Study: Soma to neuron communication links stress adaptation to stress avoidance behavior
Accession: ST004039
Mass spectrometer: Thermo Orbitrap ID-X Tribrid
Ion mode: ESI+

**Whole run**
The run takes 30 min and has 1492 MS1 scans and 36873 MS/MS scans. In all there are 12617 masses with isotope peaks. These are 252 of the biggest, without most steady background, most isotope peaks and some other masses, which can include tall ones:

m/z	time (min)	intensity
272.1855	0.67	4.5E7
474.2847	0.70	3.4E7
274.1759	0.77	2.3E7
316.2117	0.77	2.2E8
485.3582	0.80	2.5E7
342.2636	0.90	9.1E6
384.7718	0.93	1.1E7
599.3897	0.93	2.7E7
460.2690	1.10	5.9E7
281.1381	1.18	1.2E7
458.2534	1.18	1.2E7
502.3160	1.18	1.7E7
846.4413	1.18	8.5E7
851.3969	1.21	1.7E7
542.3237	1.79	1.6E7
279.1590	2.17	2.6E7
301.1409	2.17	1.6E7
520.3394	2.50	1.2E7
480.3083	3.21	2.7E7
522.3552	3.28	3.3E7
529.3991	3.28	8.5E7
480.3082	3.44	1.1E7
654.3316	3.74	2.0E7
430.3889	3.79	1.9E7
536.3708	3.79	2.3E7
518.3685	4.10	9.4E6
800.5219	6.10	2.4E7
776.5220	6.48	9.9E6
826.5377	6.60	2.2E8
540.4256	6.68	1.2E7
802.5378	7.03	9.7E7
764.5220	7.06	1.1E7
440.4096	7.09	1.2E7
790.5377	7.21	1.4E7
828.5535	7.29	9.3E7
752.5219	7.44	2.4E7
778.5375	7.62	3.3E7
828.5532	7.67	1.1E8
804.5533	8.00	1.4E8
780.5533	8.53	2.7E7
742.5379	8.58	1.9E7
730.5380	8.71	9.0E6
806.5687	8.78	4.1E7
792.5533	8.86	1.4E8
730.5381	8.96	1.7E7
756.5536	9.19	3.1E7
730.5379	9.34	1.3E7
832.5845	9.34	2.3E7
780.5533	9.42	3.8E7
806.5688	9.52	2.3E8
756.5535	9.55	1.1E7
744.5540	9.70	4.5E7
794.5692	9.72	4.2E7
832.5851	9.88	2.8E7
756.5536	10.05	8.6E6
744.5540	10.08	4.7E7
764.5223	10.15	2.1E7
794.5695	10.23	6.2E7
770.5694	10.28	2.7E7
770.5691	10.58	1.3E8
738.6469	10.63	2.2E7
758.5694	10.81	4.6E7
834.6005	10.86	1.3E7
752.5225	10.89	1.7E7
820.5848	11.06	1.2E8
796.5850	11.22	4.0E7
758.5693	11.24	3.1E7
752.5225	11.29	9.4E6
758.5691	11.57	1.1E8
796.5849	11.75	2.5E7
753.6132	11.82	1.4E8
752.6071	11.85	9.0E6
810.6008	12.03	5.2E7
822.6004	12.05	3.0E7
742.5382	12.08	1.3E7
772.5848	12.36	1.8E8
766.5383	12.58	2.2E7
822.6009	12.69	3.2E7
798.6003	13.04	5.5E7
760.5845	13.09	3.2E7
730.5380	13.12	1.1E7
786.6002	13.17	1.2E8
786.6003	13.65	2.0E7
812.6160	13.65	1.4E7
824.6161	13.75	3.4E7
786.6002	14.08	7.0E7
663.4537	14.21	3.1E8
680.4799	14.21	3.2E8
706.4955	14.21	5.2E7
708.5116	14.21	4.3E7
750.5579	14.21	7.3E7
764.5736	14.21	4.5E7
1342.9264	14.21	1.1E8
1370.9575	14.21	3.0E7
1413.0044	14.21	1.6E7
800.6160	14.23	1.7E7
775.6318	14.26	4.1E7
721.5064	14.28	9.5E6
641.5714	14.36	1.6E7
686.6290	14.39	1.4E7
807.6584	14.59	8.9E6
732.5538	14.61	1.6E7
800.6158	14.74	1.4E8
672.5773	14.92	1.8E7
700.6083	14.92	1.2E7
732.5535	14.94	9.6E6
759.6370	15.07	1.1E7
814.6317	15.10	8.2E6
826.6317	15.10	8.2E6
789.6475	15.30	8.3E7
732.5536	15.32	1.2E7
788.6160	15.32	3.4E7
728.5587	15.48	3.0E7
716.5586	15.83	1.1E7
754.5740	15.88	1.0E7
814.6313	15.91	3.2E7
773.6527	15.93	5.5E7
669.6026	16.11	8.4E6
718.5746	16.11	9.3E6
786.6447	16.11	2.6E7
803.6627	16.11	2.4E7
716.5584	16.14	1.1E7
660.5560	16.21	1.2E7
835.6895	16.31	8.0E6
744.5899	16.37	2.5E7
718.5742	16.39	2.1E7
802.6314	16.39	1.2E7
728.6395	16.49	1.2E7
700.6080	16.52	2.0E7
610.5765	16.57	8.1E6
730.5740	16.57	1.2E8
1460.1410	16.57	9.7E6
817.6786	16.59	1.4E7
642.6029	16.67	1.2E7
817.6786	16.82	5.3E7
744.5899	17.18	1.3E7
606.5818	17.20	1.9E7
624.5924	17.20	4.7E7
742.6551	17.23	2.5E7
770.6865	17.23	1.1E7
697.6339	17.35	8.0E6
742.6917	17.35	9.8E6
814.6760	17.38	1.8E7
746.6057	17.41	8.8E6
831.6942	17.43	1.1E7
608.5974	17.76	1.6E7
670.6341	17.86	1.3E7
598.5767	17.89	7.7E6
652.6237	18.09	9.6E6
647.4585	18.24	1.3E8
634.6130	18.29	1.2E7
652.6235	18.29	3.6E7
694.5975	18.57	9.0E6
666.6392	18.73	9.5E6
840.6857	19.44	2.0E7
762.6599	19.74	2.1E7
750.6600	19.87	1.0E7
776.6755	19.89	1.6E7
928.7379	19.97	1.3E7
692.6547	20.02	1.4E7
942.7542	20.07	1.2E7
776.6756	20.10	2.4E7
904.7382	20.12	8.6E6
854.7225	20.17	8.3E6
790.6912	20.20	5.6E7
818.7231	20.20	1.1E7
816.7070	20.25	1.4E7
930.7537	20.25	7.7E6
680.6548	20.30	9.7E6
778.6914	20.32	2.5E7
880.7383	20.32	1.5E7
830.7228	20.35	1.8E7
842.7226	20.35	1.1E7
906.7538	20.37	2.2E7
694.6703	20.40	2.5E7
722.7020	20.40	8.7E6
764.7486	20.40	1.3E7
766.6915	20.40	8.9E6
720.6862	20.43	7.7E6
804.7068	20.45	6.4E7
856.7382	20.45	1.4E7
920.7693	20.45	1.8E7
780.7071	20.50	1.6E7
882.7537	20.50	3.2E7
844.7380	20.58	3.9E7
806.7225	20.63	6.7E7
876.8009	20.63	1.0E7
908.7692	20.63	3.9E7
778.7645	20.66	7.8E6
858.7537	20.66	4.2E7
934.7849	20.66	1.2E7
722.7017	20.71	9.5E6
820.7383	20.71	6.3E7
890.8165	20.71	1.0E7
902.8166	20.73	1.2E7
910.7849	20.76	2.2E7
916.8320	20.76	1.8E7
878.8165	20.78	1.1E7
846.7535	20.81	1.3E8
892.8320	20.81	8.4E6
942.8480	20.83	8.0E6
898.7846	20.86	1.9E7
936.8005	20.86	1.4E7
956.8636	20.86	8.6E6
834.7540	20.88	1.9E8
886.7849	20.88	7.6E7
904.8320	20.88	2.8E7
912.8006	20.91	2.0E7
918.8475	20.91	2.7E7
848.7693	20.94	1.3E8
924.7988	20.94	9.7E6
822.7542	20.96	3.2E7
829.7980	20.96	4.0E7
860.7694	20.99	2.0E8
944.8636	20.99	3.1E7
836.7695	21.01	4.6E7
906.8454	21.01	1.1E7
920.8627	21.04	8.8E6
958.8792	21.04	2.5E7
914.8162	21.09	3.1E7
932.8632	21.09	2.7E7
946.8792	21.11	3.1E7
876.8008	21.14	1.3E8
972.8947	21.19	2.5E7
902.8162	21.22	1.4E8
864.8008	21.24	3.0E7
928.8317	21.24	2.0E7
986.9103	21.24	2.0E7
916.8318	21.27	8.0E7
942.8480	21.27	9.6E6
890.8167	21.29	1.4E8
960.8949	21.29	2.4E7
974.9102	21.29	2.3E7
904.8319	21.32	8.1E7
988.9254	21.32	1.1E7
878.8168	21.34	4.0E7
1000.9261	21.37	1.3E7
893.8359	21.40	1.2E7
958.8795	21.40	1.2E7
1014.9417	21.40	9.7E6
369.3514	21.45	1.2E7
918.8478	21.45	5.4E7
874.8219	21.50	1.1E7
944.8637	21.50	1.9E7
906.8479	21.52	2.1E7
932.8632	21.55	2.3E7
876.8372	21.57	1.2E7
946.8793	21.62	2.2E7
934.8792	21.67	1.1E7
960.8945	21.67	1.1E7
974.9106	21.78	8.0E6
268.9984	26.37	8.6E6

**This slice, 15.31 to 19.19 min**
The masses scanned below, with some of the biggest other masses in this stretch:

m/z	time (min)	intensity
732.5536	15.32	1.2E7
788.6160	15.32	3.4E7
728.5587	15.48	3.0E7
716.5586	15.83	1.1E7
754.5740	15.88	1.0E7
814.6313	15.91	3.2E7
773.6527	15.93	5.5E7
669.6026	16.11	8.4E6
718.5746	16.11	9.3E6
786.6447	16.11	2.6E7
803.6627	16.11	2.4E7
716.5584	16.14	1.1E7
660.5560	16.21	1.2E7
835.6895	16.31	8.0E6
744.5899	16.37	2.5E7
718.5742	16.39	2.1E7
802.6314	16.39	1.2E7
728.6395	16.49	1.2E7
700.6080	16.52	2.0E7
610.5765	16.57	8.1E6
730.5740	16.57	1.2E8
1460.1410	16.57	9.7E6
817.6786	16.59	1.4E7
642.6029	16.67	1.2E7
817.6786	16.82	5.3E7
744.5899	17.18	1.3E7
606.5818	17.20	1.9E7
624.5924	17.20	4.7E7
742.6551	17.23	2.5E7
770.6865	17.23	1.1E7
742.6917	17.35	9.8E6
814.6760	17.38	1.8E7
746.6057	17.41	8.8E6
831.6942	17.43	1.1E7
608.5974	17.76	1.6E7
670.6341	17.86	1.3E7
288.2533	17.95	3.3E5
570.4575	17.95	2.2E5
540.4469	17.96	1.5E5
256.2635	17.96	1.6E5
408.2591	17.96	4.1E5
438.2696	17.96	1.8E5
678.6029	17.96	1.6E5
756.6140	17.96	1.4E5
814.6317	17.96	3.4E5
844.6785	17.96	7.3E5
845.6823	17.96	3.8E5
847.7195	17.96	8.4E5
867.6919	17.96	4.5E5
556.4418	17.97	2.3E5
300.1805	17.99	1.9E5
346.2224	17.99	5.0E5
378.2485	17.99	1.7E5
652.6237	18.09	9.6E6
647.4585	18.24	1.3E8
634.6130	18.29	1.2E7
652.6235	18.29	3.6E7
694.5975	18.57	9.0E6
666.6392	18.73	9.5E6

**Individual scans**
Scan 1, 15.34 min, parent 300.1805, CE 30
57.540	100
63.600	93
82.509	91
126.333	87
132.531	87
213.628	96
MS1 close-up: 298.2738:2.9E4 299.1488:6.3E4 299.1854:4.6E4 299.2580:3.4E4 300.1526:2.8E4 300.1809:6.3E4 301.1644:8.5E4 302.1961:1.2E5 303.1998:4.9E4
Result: Ion formula probably C15H26NO5+. A better scan would help confirm this. Some main peaks are unassigned, so the spectrum may be mixed.

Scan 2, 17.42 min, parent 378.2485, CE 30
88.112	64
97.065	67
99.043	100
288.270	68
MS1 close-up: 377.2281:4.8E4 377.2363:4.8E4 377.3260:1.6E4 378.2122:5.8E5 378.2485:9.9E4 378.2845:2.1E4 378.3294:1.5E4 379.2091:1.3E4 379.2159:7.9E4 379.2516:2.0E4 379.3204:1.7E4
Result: Composition C18H36NO7+; not identified further.
Assigned peaks: 88.112 = C5H14N+; 97.065 = C6H9O+; 99.043 = C5H7O2+

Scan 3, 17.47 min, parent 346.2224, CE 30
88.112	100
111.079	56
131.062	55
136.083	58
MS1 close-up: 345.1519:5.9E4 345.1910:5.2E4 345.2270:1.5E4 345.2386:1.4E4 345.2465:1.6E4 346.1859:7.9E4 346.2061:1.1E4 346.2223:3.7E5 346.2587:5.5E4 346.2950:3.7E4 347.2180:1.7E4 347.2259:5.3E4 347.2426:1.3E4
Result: Ion formula probably C17H32NO6+. A better scan would help confirm this.
Assigned peaks: 88.112 = C5H14N+; 111.079 = C7H11O+

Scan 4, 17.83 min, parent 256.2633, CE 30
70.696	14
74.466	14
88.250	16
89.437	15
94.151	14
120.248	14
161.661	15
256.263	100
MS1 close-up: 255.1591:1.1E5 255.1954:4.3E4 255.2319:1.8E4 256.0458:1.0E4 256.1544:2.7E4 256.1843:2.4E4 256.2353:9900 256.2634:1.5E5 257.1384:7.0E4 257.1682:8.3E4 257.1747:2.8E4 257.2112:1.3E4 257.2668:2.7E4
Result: Ion formula probably C16H34NO+. Possibly formed in the source.

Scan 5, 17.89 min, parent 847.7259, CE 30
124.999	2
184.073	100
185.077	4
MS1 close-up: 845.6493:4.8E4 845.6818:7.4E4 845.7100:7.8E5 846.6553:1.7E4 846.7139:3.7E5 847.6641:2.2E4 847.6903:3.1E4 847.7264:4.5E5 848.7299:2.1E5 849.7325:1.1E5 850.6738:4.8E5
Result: Ion formula probably C48H100N2O7P+.
Assigned peaks: 184.073 = C5H15NO4P+

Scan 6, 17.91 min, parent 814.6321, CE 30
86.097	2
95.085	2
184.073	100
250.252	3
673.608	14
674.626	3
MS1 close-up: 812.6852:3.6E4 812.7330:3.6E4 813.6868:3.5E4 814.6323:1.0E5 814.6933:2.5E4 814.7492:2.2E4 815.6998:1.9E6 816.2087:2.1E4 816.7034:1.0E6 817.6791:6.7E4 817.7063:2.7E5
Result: Composition C46H89NO8P+; not identified further.
Assigned peaks: 184.073 = C5H15NO4P+

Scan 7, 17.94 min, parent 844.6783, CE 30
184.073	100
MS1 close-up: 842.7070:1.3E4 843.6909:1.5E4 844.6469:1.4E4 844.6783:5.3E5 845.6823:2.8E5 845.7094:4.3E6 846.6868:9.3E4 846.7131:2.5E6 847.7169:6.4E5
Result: Ion C48H95NO8P+, likely [M+H]+ of C48H94NO8P; structure open. Likely class: Glycerophospholipids.
Assigned peaks: 184.073 = C5H15NO4P+

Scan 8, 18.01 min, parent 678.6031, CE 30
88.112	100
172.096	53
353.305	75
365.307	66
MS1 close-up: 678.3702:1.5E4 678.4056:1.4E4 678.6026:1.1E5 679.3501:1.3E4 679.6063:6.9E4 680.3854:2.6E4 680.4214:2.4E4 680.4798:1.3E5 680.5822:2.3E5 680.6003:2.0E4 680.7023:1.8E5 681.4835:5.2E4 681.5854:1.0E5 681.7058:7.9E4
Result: Ion formula probably C42H80NO5+.
Assigned peaks: 172.096 = C8H14NO3+; 353.305 = C22H41O3+; 365.307 = C26H39N+•

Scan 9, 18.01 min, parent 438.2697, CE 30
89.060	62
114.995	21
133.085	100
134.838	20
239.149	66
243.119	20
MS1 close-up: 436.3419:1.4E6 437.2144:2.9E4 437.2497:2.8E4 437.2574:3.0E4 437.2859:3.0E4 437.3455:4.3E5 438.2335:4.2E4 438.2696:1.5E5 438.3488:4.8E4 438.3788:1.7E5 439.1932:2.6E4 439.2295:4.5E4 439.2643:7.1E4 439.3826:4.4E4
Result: Ion formula probably C20H40NO9+. This spectrum alone may not be enough to confirm it. The spectrum may be mixed.
Assigned peaks: 89.060 = C4H9O2+; 133.085 = C6H13O3+; 239.149 = C10H23O6+

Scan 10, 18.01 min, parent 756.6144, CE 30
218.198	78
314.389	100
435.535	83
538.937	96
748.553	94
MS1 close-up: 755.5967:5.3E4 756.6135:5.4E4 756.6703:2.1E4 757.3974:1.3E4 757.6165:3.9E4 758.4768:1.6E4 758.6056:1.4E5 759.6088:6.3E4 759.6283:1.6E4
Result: Composition C47H82NO6+; not identified further. A better scan would help confirm this. Some main peaks are unassigned, so the spectrum may be mixed.

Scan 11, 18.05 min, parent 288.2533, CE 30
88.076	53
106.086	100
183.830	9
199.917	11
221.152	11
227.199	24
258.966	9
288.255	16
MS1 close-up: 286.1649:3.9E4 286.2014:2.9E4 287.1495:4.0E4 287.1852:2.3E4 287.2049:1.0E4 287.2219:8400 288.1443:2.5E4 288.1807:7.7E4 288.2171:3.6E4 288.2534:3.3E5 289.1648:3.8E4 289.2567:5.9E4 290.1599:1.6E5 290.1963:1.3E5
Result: [M+H]+ of C16H33NO3: Lauryl diethanolamide, CCCCCCCCCCCC(=O)N(CCO)CCO, or an isomer much like it.
Possible structures for C16H33NO3 [M+H]+ (probability): Lauryl diethanolamide, CCCCCCCCCCCC(=O)N(CCO)CCO, p=16%; none of these, p=84%
Assigned peaks: 88.076 = C4H10NO+; 106.086 = C4H12NO2+; 227.199 = C14H27O2+ (C2H7NO lost); 288.255 = C16H34NO3+ (precursor)

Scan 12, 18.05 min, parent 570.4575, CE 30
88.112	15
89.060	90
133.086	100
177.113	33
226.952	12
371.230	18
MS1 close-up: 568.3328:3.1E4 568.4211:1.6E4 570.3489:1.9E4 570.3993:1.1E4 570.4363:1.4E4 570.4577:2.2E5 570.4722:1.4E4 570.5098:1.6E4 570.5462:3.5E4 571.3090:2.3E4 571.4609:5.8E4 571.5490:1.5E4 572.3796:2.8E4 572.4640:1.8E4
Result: Ion C29H64NO9+, likely [M+NH4]+ of C29H60O9; structure open.
Possible structures for C29H60O9 [M+NH4]+ (probability): CCCCCCCCCCCC(C)OCCOCCOCCOCCOCCOCCOCCOCCO, p=26%; CCCCCCCCCCCCCOCCOCCOCCOCCOCCOCCOCCOCCO, p=14%; CCCCCCCCCCC(CC)OCCOCCOCCOCCOCCOCCOCCOCCO (in silico), p=4%; CCCCCCC(CCCCCC)OCCOCCOCCOCCOCCOCCOCCOCCO (in silico), p=3%; none of these, p=53%
Assigned peaks: 89.060 = C4H9O2+; 133.086 = C6H13O3+; 177.113 = C8H17O4+

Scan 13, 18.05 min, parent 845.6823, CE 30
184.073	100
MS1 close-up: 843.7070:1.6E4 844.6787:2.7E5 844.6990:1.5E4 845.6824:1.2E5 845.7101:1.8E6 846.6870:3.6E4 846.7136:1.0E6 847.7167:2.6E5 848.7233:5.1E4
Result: Probably PC 40:1, C48H94NO8P, as [M+H]+. The selected precursor is its M+1 isotope peak. The spectrum may be mixed.

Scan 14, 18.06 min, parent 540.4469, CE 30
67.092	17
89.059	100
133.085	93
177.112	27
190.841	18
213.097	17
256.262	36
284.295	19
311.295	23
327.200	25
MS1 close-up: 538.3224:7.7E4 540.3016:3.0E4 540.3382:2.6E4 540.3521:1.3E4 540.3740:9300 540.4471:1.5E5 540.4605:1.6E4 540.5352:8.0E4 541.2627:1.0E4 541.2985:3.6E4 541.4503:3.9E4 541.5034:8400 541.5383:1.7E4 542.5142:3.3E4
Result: Composition C28H62NO8+; not identified further.
Assigned peaks: 213.097 = C7H17O7+; 256.262 = C16H34NO+; 284.295 = C18H38NO+

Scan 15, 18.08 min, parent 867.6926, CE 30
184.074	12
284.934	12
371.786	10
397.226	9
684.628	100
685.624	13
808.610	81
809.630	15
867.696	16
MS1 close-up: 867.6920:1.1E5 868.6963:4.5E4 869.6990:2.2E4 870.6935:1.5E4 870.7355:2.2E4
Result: Composition C48H97N2NaO7P+; not identified further. Another ion of the same compound would help confirm this.
Assigned peaks: 684.628 = C45H82NO3+; 867.696 = C48H97N2NaO7P+ (precursor)

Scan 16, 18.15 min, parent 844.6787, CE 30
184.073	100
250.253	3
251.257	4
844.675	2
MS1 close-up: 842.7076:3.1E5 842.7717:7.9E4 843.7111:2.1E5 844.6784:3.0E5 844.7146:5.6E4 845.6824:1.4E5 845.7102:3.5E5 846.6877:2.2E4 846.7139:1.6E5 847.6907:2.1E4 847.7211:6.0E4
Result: Lipid: PC 40:1 (C48H94NO8P, [M+H]+).
Assigned peaks: 184.073 = C5H15NO4P+; 844.675 = C48H95NO8P+ (precursor)

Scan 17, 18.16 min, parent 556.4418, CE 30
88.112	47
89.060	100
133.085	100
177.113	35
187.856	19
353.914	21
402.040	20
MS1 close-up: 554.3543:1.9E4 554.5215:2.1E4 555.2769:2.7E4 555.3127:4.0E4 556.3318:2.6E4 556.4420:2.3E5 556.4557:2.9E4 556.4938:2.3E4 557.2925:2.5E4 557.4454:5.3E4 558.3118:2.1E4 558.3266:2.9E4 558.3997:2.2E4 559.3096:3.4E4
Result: Composition C28H62NO9+; not identified further.
Assigned peaks: 89.060 = C4H9O2+; 133.085 = C6H13O3+

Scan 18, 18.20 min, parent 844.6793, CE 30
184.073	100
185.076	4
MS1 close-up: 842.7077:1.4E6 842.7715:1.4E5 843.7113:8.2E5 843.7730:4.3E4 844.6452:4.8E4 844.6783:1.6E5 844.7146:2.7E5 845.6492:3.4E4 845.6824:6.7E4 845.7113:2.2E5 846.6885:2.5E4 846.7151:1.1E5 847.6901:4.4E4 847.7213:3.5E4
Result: Ion C48H95NO8P+, likely [M+H]+ of C48H94NO8P; structure open.
Assigned peaks: 184.073 = C5H15NO4P+

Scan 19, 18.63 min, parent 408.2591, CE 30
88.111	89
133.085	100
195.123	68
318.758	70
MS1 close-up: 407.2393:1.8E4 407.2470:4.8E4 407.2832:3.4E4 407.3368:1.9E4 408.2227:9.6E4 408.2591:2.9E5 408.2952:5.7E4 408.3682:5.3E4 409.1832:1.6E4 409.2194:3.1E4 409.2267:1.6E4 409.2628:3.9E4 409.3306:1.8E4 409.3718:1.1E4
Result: Ion formula probably C19H38NO8+. A better scan would help confirm this.
Assigned peaks: 88.111 = C5H14N+; 133.085 = C6H13O3+; 195.123 = C8H19O5+

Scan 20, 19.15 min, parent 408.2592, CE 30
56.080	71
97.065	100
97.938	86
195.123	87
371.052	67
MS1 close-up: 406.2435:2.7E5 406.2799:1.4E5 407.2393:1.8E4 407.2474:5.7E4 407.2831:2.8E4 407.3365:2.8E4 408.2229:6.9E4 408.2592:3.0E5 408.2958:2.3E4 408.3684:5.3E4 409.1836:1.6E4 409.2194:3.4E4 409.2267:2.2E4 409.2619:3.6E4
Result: Ion formula probably C19H38NO8+. A better scan would help confirm this. Some main peaks are unassigned, so the spectrum may be mixed.

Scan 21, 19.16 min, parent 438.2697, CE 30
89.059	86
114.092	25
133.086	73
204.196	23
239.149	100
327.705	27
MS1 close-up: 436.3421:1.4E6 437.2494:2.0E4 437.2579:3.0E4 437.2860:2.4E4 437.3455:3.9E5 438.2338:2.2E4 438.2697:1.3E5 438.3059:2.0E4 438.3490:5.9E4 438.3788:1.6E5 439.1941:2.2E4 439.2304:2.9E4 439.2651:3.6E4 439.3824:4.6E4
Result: Ion formula probably C20H40NO9+. A better scan would help confirm this. The spectrum may be mixed.
Assigned peaks: 89.059 = C4H9O2+; 114.092 = C6H12NO+; 133.086 = C6H13O3+; 204.196 = C11H26NO2+; 239.149 = C10H23O6+

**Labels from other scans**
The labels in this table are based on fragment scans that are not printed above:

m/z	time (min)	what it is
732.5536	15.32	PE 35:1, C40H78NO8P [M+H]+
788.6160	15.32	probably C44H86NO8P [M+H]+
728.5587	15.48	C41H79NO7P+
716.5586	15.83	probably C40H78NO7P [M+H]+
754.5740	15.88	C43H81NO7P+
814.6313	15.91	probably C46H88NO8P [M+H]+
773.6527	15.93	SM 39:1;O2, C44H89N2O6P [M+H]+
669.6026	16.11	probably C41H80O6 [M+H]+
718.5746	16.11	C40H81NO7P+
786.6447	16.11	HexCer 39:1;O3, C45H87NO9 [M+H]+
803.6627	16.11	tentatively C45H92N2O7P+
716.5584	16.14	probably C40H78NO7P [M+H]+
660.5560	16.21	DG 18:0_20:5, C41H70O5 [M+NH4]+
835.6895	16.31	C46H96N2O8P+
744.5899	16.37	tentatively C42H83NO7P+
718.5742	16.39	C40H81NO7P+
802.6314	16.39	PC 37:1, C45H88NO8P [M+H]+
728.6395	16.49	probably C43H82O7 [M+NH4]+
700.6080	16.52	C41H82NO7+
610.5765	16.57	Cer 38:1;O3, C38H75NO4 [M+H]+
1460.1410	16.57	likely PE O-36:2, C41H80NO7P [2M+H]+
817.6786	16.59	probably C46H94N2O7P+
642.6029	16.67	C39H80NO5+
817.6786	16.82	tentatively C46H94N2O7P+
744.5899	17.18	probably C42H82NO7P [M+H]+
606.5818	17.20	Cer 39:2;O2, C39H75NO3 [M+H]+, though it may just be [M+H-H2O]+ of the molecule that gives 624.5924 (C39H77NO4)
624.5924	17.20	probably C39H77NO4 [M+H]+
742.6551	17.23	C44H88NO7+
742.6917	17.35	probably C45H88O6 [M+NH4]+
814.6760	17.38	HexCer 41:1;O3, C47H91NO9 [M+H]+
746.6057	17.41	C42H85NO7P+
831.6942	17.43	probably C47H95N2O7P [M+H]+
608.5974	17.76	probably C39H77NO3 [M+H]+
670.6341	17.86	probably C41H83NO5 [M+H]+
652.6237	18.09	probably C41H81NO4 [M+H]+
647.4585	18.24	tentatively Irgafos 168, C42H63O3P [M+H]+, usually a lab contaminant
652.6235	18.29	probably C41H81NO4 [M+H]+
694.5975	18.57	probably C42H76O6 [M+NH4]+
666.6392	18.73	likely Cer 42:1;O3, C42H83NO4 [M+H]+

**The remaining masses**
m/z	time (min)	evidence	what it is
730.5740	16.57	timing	probably [M+H]+ of the molecule that gives 1460.1410 (likely PE O-36:2)
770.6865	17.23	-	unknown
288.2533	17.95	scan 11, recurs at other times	Lauryl diethanolamide or an isomer, C16H33NO3 [M+H]+, usually a lab contaminant (perhaps background, or a peak's tail)
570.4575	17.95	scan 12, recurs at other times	probably C29H60O9 [M+NH4]+ (perhaps background, or a peak's tail)
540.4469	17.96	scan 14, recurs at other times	C28H62NO8+ (perhaps background, or a peak's tail)
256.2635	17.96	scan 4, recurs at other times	tentatively C16H34NO+ (perhaps background, or a peak's tail)
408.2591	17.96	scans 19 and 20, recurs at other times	tentatively C19H38NO8+ (perhaps background, or a peak's tail)
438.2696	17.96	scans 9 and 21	tentatively C20H40NO9+ (the spectrum may be mixed)
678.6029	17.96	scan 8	tentatively C42H80NO5+
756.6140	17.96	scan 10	probably C47H82NO6+ (the spectrum may be mixed)
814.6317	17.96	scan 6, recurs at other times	C46H89NO8P+ (perhaps background, or a peak's tail)
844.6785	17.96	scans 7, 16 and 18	PC 40:1, C48H94NO8P [M+H]+
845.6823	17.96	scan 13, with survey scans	probably an isotope peak of 844.6785
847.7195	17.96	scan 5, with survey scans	probably an isotope peak of 845.7097, and not the ion that its scan alone suggests
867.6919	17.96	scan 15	probably C48H97N2NaO7P+
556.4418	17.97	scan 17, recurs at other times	C28H62NO9+ (perhaps background, or a peak's tail)
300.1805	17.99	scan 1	tentatively C15H26NO5+ (the spectrum may be mixed)
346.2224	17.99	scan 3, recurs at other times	tentatively C17H32NO6+ (perhaps background, or a peak's tail)
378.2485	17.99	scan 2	C18H36NO7+
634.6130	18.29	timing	probably [M+H-H2O]+ of the molecule that gives 652.6235 (C41H81NO4)

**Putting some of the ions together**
- At 16.57 min, 2 masses probably come from one molecule, likely PE O-36:2 (C41H80NO7P): 1460.1410 [2M+H]+ and 730.5740 [M+H]+.
- At 18.29 min, 2 masses probably come from one molecule, C41H81NO4: 652.6235 [M+H]+ and 634.6130 [M+H-H2O]+.